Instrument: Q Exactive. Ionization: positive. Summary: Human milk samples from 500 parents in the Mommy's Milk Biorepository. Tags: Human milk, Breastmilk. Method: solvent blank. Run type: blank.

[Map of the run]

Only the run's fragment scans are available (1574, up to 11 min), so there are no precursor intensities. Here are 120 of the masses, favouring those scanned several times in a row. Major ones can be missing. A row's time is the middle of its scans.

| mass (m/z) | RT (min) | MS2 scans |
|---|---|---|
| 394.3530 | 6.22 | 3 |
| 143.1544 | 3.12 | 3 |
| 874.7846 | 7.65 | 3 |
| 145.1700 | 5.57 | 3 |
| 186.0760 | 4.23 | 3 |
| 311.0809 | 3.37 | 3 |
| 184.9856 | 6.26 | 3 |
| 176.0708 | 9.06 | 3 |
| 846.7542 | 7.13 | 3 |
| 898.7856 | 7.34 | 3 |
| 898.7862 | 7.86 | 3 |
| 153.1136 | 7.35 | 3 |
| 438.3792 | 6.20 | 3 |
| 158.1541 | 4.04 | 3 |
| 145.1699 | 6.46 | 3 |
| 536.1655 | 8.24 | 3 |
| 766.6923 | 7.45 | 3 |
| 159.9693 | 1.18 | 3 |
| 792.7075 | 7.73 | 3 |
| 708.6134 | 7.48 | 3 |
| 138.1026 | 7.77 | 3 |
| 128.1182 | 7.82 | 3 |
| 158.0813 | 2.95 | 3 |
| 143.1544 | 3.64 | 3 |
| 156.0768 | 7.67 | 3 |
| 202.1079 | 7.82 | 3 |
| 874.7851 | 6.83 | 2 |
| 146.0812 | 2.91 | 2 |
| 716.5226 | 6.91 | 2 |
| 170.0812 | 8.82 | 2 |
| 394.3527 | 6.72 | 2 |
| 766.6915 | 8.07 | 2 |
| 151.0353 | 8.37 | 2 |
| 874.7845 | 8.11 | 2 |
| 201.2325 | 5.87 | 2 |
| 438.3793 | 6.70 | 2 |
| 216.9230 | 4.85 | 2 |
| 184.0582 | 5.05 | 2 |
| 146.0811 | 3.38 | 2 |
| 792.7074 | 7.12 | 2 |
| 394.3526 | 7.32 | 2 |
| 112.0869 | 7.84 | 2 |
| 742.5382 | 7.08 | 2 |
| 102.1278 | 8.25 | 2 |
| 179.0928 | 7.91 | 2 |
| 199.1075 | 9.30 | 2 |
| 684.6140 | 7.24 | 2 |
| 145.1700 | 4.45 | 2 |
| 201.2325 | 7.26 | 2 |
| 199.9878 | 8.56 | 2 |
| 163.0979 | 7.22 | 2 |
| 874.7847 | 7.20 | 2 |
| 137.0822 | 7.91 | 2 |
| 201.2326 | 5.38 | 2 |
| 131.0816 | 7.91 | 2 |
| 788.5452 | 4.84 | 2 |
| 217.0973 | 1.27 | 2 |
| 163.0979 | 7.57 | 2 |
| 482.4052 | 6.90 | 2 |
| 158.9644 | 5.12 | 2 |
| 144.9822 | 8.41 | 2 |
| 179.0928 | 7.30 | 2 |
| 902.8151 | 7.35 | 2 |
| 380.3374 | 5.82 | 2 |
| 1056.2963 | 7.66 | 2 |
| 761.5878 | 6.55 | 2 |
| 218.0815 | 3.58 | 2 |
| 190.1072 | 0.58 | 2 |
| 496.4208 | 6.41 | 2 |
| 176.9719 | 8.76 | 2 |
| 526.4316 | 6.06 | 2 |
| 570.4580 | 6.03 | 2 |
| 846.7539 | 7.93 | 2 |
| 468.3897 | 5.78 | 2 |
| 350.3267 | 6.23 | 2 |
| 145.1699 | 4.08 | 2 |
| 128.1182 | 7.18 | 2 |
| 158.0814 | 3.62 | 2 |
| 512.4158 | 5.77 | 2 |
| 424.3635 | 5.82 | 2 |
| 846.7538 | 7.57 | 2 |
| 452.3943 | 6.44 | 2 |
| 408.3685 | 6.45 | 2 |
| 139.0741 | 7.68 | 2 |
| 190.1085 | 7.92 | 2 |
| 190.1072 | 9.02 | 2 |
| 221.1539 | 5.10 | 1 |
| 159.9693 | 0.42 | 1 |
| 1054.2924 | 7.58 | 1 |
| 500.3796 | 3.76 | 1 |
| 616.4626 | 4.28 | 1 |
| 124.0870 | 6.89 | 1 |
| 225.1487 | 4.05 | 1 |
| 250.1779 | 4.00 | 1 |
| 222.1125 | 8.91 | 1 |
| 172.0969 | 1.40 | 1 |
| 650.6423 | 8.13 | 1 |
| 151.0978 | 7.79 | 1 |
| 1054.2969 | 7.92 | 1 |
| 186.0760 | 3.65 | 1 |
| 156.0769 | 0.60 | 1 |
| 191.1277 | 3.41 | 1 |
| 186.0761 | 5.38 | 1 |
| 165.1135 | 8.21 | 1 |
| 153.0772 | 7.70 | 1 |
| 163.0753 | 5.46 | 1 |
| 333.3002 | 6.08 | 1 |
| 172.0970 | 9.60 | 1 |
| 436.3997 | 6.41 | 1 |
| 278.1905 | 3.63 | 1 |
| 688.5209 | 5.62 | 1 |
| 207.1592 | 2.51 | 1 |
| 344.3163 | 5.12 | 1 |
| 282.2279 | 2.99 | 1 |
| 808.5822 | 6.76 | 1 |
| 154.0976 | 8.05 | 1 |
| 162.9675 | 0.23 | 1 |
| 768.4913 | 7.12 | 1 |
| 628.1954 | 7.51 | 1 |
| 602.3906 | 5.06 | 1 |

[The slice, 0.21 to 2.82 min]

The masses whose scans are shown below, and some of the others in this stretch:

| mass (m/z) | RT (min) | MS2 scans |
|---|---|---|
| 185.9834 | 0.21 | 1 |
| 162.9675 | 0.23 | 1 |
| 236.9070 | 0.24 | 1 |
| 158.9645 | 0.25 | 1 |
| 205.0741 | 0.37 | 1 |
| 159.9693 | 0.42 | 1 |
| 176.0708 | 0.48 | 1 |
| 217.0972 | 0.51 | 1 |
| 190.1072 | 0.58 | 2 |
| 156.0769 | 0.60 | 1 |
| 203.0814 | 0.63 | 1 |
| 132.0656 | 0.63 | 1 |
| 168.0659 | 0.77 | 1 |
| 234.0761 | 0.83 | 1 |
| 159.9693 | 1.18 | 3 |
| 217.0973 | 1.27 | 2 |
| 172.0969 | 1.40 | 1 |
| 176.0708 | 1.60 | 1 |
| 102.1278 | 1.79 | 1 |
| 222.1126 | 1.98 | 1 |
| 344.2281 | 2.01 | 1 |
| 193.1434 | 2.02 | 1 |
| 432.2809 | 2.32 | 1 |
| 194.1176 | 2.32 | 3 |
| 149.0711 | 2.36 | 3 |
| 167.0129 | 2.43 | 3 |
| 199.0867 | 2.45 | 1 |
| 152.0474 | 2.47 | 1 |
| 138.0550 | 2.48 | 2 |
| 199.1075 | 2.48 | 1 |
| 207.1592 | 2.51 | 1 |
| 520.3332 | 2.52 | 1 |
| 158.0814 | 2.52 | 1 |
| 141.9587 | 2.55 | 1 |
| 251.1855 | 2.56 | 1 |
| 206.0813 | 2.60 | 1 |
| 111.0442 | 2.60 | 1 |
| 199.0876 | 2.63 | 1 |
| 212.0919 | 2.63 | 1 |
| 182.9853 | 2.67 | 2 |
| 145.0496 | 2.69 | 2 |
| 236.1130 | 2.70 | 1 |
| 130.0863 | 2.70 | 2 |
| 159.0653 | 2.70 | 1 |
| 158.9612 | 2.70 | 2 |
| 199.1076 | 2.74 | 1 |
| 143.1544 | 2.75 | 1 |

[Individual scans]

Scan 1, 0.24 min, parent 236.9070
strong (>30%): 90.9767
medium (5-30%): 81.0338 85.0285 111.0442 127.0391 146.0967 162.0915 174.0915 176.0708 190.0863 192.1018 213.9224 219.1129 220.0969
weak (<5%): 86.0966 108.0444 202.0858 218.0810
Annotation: No annotation.

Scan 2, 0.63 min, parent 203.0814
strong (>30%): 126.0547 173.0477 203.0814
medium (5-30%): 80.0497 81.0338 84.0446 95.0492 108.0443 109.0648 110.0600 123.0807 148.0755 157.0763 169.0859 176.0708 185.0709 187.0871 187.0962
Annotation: Best ion formula, uncertain: C11H11N2O2+.
Peaks: 203.0814 precursor; 185.0709 C11H9N2O+ (H2O lost); 176.0708 C10H10NO2+ (HCN lost); 173.0477 C10H7NO2+•; 157.0763 C10H9N2+ (CH2O2 lost); 148.0755 C9H10NO+ (C2HNO lost); 126.0547 C6H8NO2+ (C5H3N lost); 110.0600 C6H8NO+ (C5H3NO lost); 109.0648 C7H9O+ (C4H2N2O lost); 108.0443 C6H6NO+ (C5H5NO lost); 95.0492 C6H7O+; 84.0446 C4H6NO+; 81.0338 C5H5O+; 80.0497 C5H6N+

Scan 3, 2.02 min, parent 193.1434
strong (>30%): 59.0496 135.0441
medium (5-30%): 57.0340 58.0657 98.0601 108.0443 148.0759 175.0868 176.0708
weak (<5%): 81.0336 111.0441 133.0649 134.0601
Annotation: Best ion formula, uncertain: C9H21O4+. This spectrum alone may not be enough to confirm it.
Peaks: 81.0336 C5H5O+; 59.0496 C3H7O+; 57.0340 C3H5O+
Candidates for C9H20O4 [M+H]+, with the chance of each: 2-[2-(2-hydroxypropoxy)propoxy]propan-1-ol, CC(O)COC(C)COC(C)CO 0.25; 3-[3-(3-hydroxypropoxy)propoxy]propan-1-ol, OCCCOCCCOCCCO 0.20; 1-[2-(2-hydroxypropoxy)propoxy]propan-2-ol, CC(O)COCC(C)OCC(C)O 0.03; not listed 0.52

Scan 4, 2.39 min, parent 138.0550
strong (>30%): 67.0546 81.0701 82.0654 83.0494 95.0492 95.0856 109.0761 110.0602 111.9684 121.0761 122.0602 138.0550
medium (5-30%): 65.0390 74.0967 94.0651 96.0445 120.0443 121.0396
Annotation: Ion formula C7H8NO2+; adduct and structure open.
Peaks: 138.0550 precursor; 120.0443 C7H6NO+ (H2O lost); 110.0602 C6H8NO+ (CO lost); 96.0445 C5H6NO+ (C2H2O lost); 95.0492 C6H7O+ (HNCO lost); 94.0651 C6H8N+ (CO2 lost); 83.0494 C5H7O+ (C2HNO lost); 82.0654 C5H8N+ (C2O2 lost); 67.0546 C5H7+ (C2HNO2 lost); 65.0390 C5H5+ (C2H3NO2 lost)

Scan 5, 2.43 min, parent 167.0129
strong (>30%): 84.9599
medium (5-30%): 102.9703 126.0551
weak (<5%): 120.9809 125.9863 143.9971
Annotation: Likely calcium adduct ion: CaC5H7N2O2+.

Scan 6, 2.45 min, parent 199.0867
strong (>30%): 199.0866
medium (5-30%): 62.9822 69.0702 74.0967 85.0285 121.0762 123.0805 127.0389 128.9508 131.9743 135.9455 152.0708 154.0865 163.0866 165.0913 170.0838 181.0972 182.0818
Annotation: Best ion formula, uncertain: C12H11N2O+. A better scan would help confirm this.

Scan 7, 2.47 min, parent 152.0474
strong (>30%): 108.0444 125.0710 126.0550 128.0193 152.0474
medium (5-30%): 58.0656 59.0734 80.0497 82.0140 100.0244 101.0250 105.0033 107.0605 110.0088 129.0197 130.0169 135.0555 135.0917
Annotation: Best ion formula, uncertain: C6H11KNO+. This ion alone may not settle the call. Some main peaks are unassigned, so the spectrum may be mixed.

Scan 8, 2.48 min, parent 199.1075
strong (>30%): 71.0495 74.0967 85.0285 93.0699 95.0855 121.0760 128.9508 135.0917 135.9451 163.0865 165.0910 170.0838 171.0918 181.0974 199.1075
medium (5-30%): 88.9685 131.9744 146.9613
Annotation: Ion formula C9H15N2O3+; adduct and structure open. A better scan would help confirm this.
Peaks: 199.1075 precursor; 181.0974 C9H13N2O2+ (H2O lost); 163.0865 C9H11N2O+ (2 H2O lost); 135.0917 C8H11N2+ (CH2O2 + H2O lost); 121.0760 C7H9N2+ (C2H6O3 lost); 95.0855 C7H11+; 93.0699 C7H9+; 85.0285 C4H5O2+; 74.0967 C4H12N+; 71.0495 C4H7O+
Candidates for C9H14N2O3 [M+H]+, with the chance of each: Metharbital, CCC1(CC)C(=O)NC(=O)N(C)C1=O 0.27; CCC(O)(CO)c1nccnc1OC (in silico) 0.03; not listed 0.70

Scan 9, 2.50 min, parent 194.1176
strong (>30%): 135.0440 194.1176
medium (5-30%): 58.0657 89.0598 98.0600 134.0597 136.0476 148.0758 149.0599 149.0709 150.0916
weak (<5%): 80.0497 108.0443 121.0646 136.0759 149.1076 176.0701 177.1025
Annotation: Tentatively 3,4-Methylenedioxy-N-methylamphetamine (MDMA), CNC(C)Cc1ccc2c(c1)OCO2 (C11H15NO2, [M+H]+). Likely class: Benzodioxoles.
Peaks: 194.1176 precursor; 150.0916 C9H12NO+ (C2H4O lost); 149.0599 C9H9O2+ (C2H7N lost); 148.0758 C9H10NO+ (C2H6O lost); 136.0759 C8H10NO+ (C3H6O lost); 135.0440 C8H7O2+ (C3H9N lost); 134.0597 C8H8NO+ (C3H8O lost); 121.0646 C8H9O+ (C3H7NO lost); 108.0443 C6H6NO+ (C5H10O lost); 98.0600 C5H8NO+ (C6H8O lost); 80.0497 C5H6N+; 58.0657 C3H8N+
Candidates, with the chance of each: 3,4-Methylenedioxy-N-methylamphetamine (MDMA), CNC(C)Cc1ccc2c(c1)OCO2 as [M+H]+ 0.50; 1,3-Benzodioxolylbutanamine, CCC(N)Cc1ccc2c(c1)OCO2 as [M+H]+ 0.09; COc1ccc(C(=O)[N+](C)(C)C)cc1 as [M]+ (in silico) 0.04; (4-carboxyphenyl)methyl-trimethylazanium, C[N+](C)(C)Cc1ccc(C(=O)O)cc1 as [M]+ 0.03; not listed 0.34

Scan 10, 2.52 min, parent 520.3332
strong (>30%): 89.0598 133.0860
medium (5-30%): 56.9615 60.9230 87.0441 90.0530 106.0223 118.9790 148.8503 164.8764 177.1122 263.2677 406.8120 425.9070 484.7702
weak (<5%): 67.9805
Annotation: Tentatively undecaethylene glycol, OCCOCCOCCOCCOCCOCCOCCOCCOCCOCCOCCO (C22H46O12, [M+NH4]+). Likely class: Organooxygen compounds. A better scan would help confirm this.
Peaks: 177.1122 C8H17O4+; 133.0860 C6H13O3+; 89.0598 C4H9O2+; 87.0441 C4H7O2+
Candidates for C22H46O12 [M+NH4]+, with the chance of each: undecaethylene glycol, OCCOCCOCCOCCOCCOCCOCCOCCOCCOCCOCCO 0.53; not listed 0.47

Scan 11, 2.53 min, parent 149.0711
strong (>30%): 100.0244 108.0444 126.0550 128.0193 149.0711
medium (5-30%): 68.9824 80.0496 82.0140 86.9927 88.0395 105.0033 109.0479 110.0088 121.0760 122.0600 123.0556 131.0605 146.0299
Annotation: Best ion formula, uncertain: C8H9N2O+. A better scan would help confirm this. Some main peaks are unassigned, so the spectrum may be mixed.

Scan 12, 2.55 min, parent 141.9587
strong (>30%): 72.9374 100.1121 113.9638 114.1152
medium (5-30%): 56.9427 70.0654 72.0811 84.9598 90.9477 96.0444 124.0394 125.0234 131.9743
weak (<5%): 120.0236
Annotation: Likely inorganic or metal-containing ion.

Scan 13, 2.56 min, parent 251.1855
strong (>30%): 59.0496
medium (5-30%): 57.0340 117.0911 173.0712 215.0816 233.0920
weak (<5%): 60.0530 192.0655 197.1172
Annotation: Tentatively Tetrapropylene glycol, CC(O)COC(C)COC(C)COC(C)CO (C12H26O5, [M+H]+). A better scan would help confirm this.
Peaks: 117.0911 C6H13O2+; 59.0496 C3H7O+; 57.0340 C3H5O+
Candidates for C12H26O5 [M+H]+, with the chance of each: Tetrapropylene glycol, CC(O)COC(C)COC(C)COC(C)CO 0.54; CC(O)COC(C)COCC(C)OCC(C)O 0.08; CCC(O)OC(C)COCC(C)OC(O)CC 0.04; 1-[2-[2-(2-hydroxypropoxy)propoxy]propoxy]propan-2-ol, CC(O)COCC(C)OCC(C)OCC(C)O 0.03; not listed 0.31

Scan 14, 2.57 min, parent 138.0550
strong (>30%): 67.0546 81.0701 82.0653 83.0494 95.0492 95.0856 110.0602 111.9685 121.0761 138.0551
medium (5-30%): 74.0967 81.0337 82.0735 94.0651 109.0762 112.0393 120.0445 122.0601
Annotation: Ion formula C7H8NO2+; adduct and structure open.

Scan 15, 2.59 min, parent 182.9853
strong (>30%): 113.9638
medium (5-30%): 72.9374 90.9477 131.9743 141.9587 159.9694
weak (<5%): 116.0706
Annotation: Likely inorganic or metal-containing ion.

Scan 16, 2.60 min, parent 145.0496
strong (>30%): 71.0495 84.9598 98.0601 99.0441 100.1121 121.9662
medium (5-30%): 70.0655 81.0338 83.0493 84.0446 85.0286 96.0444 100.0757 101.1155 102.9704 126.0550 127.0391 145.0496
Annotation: Losses from the precursor: H2O to 127.0391, CH2O2 to 99.0441, CH2O2 + H2O to 81.0338, C2H2O3 to 71.0495. Low-mass fragments fit 127.0391 C6H7O3+, 99.0441 C5H7O2+, 96.0444 C5H6NO+, 85.0286 C4H5O2+, 84.0446 C4H6NO+, 83.0493 C5H7O+, 81.0338 C5H5O+, 71.0495 C4H7O+.

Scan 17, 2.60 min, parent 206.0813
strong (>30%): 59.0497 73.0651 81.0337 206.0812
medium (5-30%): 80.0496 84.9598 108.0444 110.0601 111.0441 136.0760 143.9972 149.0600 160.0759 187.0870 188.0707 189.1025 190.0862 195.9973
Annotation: Ion formula C11H12NO3+; adduct and structure open.
Peaks: 206.0812 precursor; 188.0707 C11H10NO2+ (H2O lost); 160.0759 C10H10NO+ (CH2O2 lost); 149.0600 C9H9O2+ (C2H3NO lost); 136.0760 C8H10NO+ (C3H2O2 lost); 111.0441 C6H7O2+ (C5H5NO lost); 110.0601 C6H8NO+ (C5H4O2 lost); 108.0444 C6H6NO+ (C5H6O2 lost); 81.0337 C5H5O+; 80.0496 C5H6N+; 59.0497 C3H7O+

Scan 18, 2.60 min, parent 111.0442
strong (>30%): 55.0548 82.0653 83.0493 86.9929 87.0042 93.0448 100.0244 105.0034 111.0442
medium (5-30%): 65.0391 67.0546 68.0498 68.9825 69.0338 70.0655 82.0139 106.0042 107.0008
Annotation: Losses from the precursor: CO to 83.0493, C2H2O to 69.0338, CO2 to 67.0546, CH2O2 to 65.0391. Low-mass fragments fit 83.0493 C5H7O+, 69.0338 C4H5O+, 67.0546 C5H7+, 65.0391 C5H5+.

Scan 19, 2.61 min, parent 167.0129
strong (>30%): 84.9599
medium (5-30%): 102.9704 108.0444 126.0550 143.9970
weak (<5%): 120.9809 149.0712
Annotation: Likely calcium adduct ion: CaC5H7N2O2+.

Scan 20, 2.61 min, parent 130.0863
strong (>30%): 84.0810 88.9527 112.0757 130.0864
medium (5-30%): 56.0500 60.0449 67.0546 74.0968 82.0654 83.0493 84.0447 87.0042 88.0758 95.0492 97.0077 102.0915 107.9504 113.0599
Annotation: Ion C6H12NO2+, likely [M+H]+ of C6H11NO2; structure open.
Peaks: 130.0864 precursor; 113.0599 C6H9O2+ (NH3 lost); 112.0757 C6H10NO+ (H2O lost); 102.0915 C5H12NO+ (CO lost); 95.0492 C6H7O+ (H2O + NH3 lost); 88.0758 C4H10NO+ (C2H2O lost); 84.0810 C5H10N+ (CH2O2 lost); 84.0447 C4H6NO+ (C2H6O lost); 83.0493 C5H7O+ (CH5NO lost); 82.0654 C5H8N+ (CH4O2 lost); 74.0968 C4H12N+ (C2O2 lost); 67.0546 C5H7+ (CH5NO2 lost); 60.0449 C2H6NO+ (C4H6O lost); 56.0500 C3H6N+ (C3H6O2 lost)

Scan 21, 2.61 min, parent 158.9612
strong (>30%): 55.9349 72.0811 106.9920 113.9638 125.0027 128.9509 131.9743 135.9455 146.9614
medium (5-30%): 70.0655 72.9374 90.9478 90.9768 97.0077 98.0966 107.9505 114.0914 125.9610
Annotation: Likely inorganic or metal-containing ion.

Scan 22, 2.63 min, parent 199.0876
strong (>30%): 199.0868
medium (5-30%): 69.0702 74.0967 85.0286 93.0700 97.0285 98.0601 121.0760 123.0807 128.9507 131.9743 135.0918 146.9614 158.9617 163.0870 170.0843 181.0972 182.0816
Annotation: Low-mass fragments fit 135.0918 C8H11N2+, 123.0807 C8H11O+, 121.0760 C7H9N2+, 93.0700 C7H9+, 69.0702 C5H9+.

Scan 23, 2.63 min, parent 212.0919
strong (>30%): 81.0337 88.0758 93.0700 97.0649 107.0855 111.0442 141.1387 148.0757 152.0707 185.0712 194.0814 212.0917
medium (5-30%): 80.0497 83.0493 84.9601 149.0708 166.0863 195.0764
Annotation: Ion C10H14NO4+, likely [M+H]+ of C10H13NO4; structure open.
Peaks: 212.0917 precursor; 194.0814 C10H12NO3+ (H2O lost); 166.0863 C9H12NO2+ (CH2O2 lost); 152.0707 C8H10NO2+ (C2H4O2 lost); 148.0757 C9H10NO+ (CH2O2 + H2O lost); 111.0442 C6H7O2+; 107.0855 C8H11+; 97.0649 C6H9O+; 93.0700 C7H9+; 88.0758 C4H10NO+; 83.0493 C5H7O+; 81.0337 C5H5O+; 80.0497 C5H6N+

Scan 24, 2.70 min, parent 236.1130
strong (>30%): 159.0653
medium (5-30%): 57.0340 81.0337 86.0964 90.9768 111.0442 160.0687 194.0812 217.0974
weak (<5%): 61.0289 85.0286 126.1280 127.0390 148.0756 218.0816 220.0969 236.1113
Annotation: Tentatively triacetin, CC(=O)OCC(COC(C)=O)OC(C)=O (C9H14O6, [M+NH4]+).
Peaks: 236.1113 precursor; 159.0653 C7H11O4+ (C2H7NO2 lost); 127.0390 C6H7O3+; 111.0442 C6H7O2+; 85.0286 C4H5O2+; 81.0337 C5H5O+; 61.0289 C2H5O2+; 57.0340 C3H5O+
Candidates for C9H14O6 [M+NH4]+, with the chance of each: triacetin, CC(=O)OCC(COC(C)=O)OC(C)=O 0.62; not listed 0.38

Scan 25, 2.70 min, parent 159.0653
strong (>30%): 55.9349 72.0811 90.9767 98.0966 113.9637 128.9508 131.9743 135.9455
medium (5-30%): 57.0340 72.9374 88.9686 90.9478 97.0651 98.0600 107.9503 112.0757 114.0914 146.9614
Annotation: Low-mass fragments fit 98.0600 C5H8NO+, 97.0651 C6H9O+, 57.0340 C3H5O+.

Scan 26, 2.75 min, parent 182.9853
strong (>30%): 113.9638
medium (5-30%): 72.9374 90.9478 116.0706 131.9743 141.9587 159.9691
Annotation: Likely inorganic or metal-containing ion.

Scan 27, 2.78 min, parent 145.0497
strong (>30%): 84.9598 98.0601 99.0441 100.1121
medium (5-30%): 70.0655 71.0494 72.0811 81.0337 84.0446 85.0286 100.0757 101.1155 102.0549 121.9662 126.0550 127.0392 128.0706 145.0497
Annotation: Losses from the precursor: H2O to 127.0392, CH2O2 to 99.0441, C2H4O2 to 85.0286, CH2O2 + H2O to 81.0337. Low-mass fragments fit 127.0392 C6H7O3+, 99.0441 C5H7O2+, 85.0286 C4H5O2+, 84.0446 C4H6NO+, 81.0337 C5H5O+, 71.0494 C4H7O+.

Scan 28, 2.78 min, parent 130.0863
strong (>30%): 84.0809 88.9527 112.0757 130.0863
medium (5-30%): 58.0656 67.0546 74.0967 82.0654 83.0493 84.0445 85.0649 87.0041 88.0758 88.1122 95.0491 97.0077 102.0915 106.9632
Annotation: Ion C6H12NO2+, likely [M+H]+ of C6H11NO2; structure open.
Peaks: 130.0863 precursor; 112.0757 C6H10NO+ (H2O lost); 102.0915 C5H12NO+ (CO lost); 95.0491 C6H7O+ (H2O + NH3 lost); 88.0758 C4H10NO+ (C2H2O lost); 85.0649 C5H9O+ (CH3NO lost); 84.0809 C5H10N+ (CH2O2 lost); 84.0445 C4H6NO+ (C2H6O lost); 83.0493 C5H7O+ (CH5NO lost); 82.0654 C5H8N+ (CH4O2 lost); 74.0967 C4H12N+ (C2O2 lost); 67.0546 C5H7+ (CH5NO2 lost); 58.0656 C3H8N+ (C3H4O2 lost)

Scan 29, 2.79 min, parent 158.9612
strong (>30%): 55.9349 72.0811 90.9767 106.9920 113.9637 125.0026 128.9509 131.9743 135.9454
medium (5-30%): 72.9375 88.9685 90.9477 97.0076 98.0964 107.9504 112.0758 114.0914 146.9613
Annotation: Likely inorganic or metal-containing ion.

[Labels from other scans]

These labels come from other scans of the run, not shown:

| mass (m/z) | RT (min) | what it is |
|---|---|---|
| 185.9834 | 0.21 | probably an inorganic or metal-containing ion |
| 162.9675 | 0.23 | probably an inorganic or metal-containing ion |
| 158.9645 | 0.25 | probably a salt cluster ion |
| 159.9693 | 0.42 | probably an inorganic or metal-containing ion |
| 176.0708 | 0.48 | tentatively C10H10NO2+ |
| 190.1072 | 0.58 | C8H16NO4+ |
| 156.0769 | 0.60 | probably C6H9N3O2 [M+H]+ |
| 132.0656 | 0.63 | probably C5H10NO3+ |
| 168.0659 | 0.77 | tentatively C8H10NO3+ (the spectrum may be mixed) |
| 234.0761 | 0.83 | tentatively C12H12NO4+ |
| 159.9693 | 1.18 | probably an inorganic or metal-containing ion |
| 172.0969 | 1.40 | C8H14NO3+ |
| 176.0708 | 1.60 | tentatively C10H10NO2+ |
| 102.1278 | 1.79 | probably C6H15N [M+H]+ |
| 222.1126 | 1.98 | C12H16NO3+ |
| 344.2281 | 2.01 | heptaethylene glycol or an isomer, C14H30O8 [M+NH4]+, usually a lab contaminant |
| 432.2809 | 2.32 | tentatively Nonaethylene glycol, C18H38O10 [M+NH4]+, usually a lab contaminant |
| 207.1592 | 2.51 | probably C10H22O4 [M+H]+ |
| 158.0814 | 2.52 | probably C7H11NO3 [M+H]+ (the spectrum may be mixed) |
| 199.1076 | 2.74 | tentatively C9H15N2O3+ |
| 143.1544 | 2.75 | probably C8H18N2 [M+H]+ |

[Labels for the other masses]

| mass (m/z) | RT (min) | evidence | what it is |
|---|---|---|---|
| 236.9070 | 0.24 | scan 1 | not assigned |
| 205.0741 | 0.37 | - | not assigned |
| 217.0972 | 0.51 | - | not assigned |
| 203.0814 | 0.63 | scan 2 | tentatively C11H11N2O2+ |
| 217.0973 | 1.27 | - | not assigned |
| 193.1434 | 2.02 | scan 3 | tentatively C9H21O4+ |
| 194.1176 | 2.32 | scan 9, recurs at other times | tentatively 3,4-Methylenedioxy-N-methylamphetamine (MDMA), C11H15NO2 [M+H]+ (perhaps background, or a peak's tail) |
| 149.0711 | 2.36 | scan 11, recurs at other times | tentatively C8H9N2O+ (the spectrum may be mixed) (perhaps background, or a peak's tail) |
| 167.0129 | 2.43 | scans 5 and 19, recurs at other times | probably a calcium adduct ion (perhaps background, or a peak's tail) |
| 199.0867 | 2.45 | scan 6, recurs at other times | tentatively C12H11N2O+ (perhaps background, or a peak's tail) |
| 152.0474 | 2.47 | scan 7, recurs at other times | tentatively C6H11KNO+ (the spectrum may be mixed) (perhaps background, or a peak's tail) |
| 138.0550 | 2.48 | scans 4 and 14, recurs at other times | C7H8NO2+ (perhaps background, or a peak's tail) |
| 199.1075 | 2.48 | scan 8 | probably C9H15N2O3+ |
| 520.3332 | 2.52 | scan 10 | tentatively undecaethylene glycol, C22H46O12 [M+NH4]+, usually a lab contaminant |
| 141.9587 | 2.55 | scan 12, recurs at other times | probably an inorganic or metal-containing ion (perhaps background, or a peak's tail) |
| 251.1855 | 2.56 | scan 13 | tentatively Tetrapropylene glycol, C12H26O5 [M+H]+, usually a lab contaminant |
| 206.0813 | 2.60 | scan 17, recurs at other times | C11H12NO3+ (perhaps background, or a peak's tail) |
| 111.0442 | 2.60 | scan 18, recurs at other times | not assigned (perhaps background, or a peak's tail) |
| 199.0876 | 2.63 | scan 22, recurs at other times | not assigned (perhaps background, or a peak's tail) |
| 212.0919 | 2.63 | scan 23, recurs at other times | probably C10H13NO4 [M+H]+ (perhaps background, or a peak's tail) |
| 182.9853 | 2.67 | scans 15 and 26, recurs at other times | probably an inorganic or metal-containing ion (perhaps background, or a peak's tail) |
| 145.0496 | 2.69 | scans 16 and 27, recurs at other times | not assigned (perhaps background, or a peak's tail) |
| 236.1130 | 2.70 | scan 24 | tentatively triacetin, C9H14O6 [M+NH4]+ |
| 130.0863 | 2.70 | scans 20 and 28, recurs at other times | probably C6H11NO2 [M+H]+ (perhaps background, or a peak's tail) |
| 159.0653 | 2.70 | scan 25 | not assigned |
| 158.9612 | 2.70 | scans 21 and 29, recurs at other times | probably an inorganic or metal-containing ion (perhaps background, or a peak's tail) |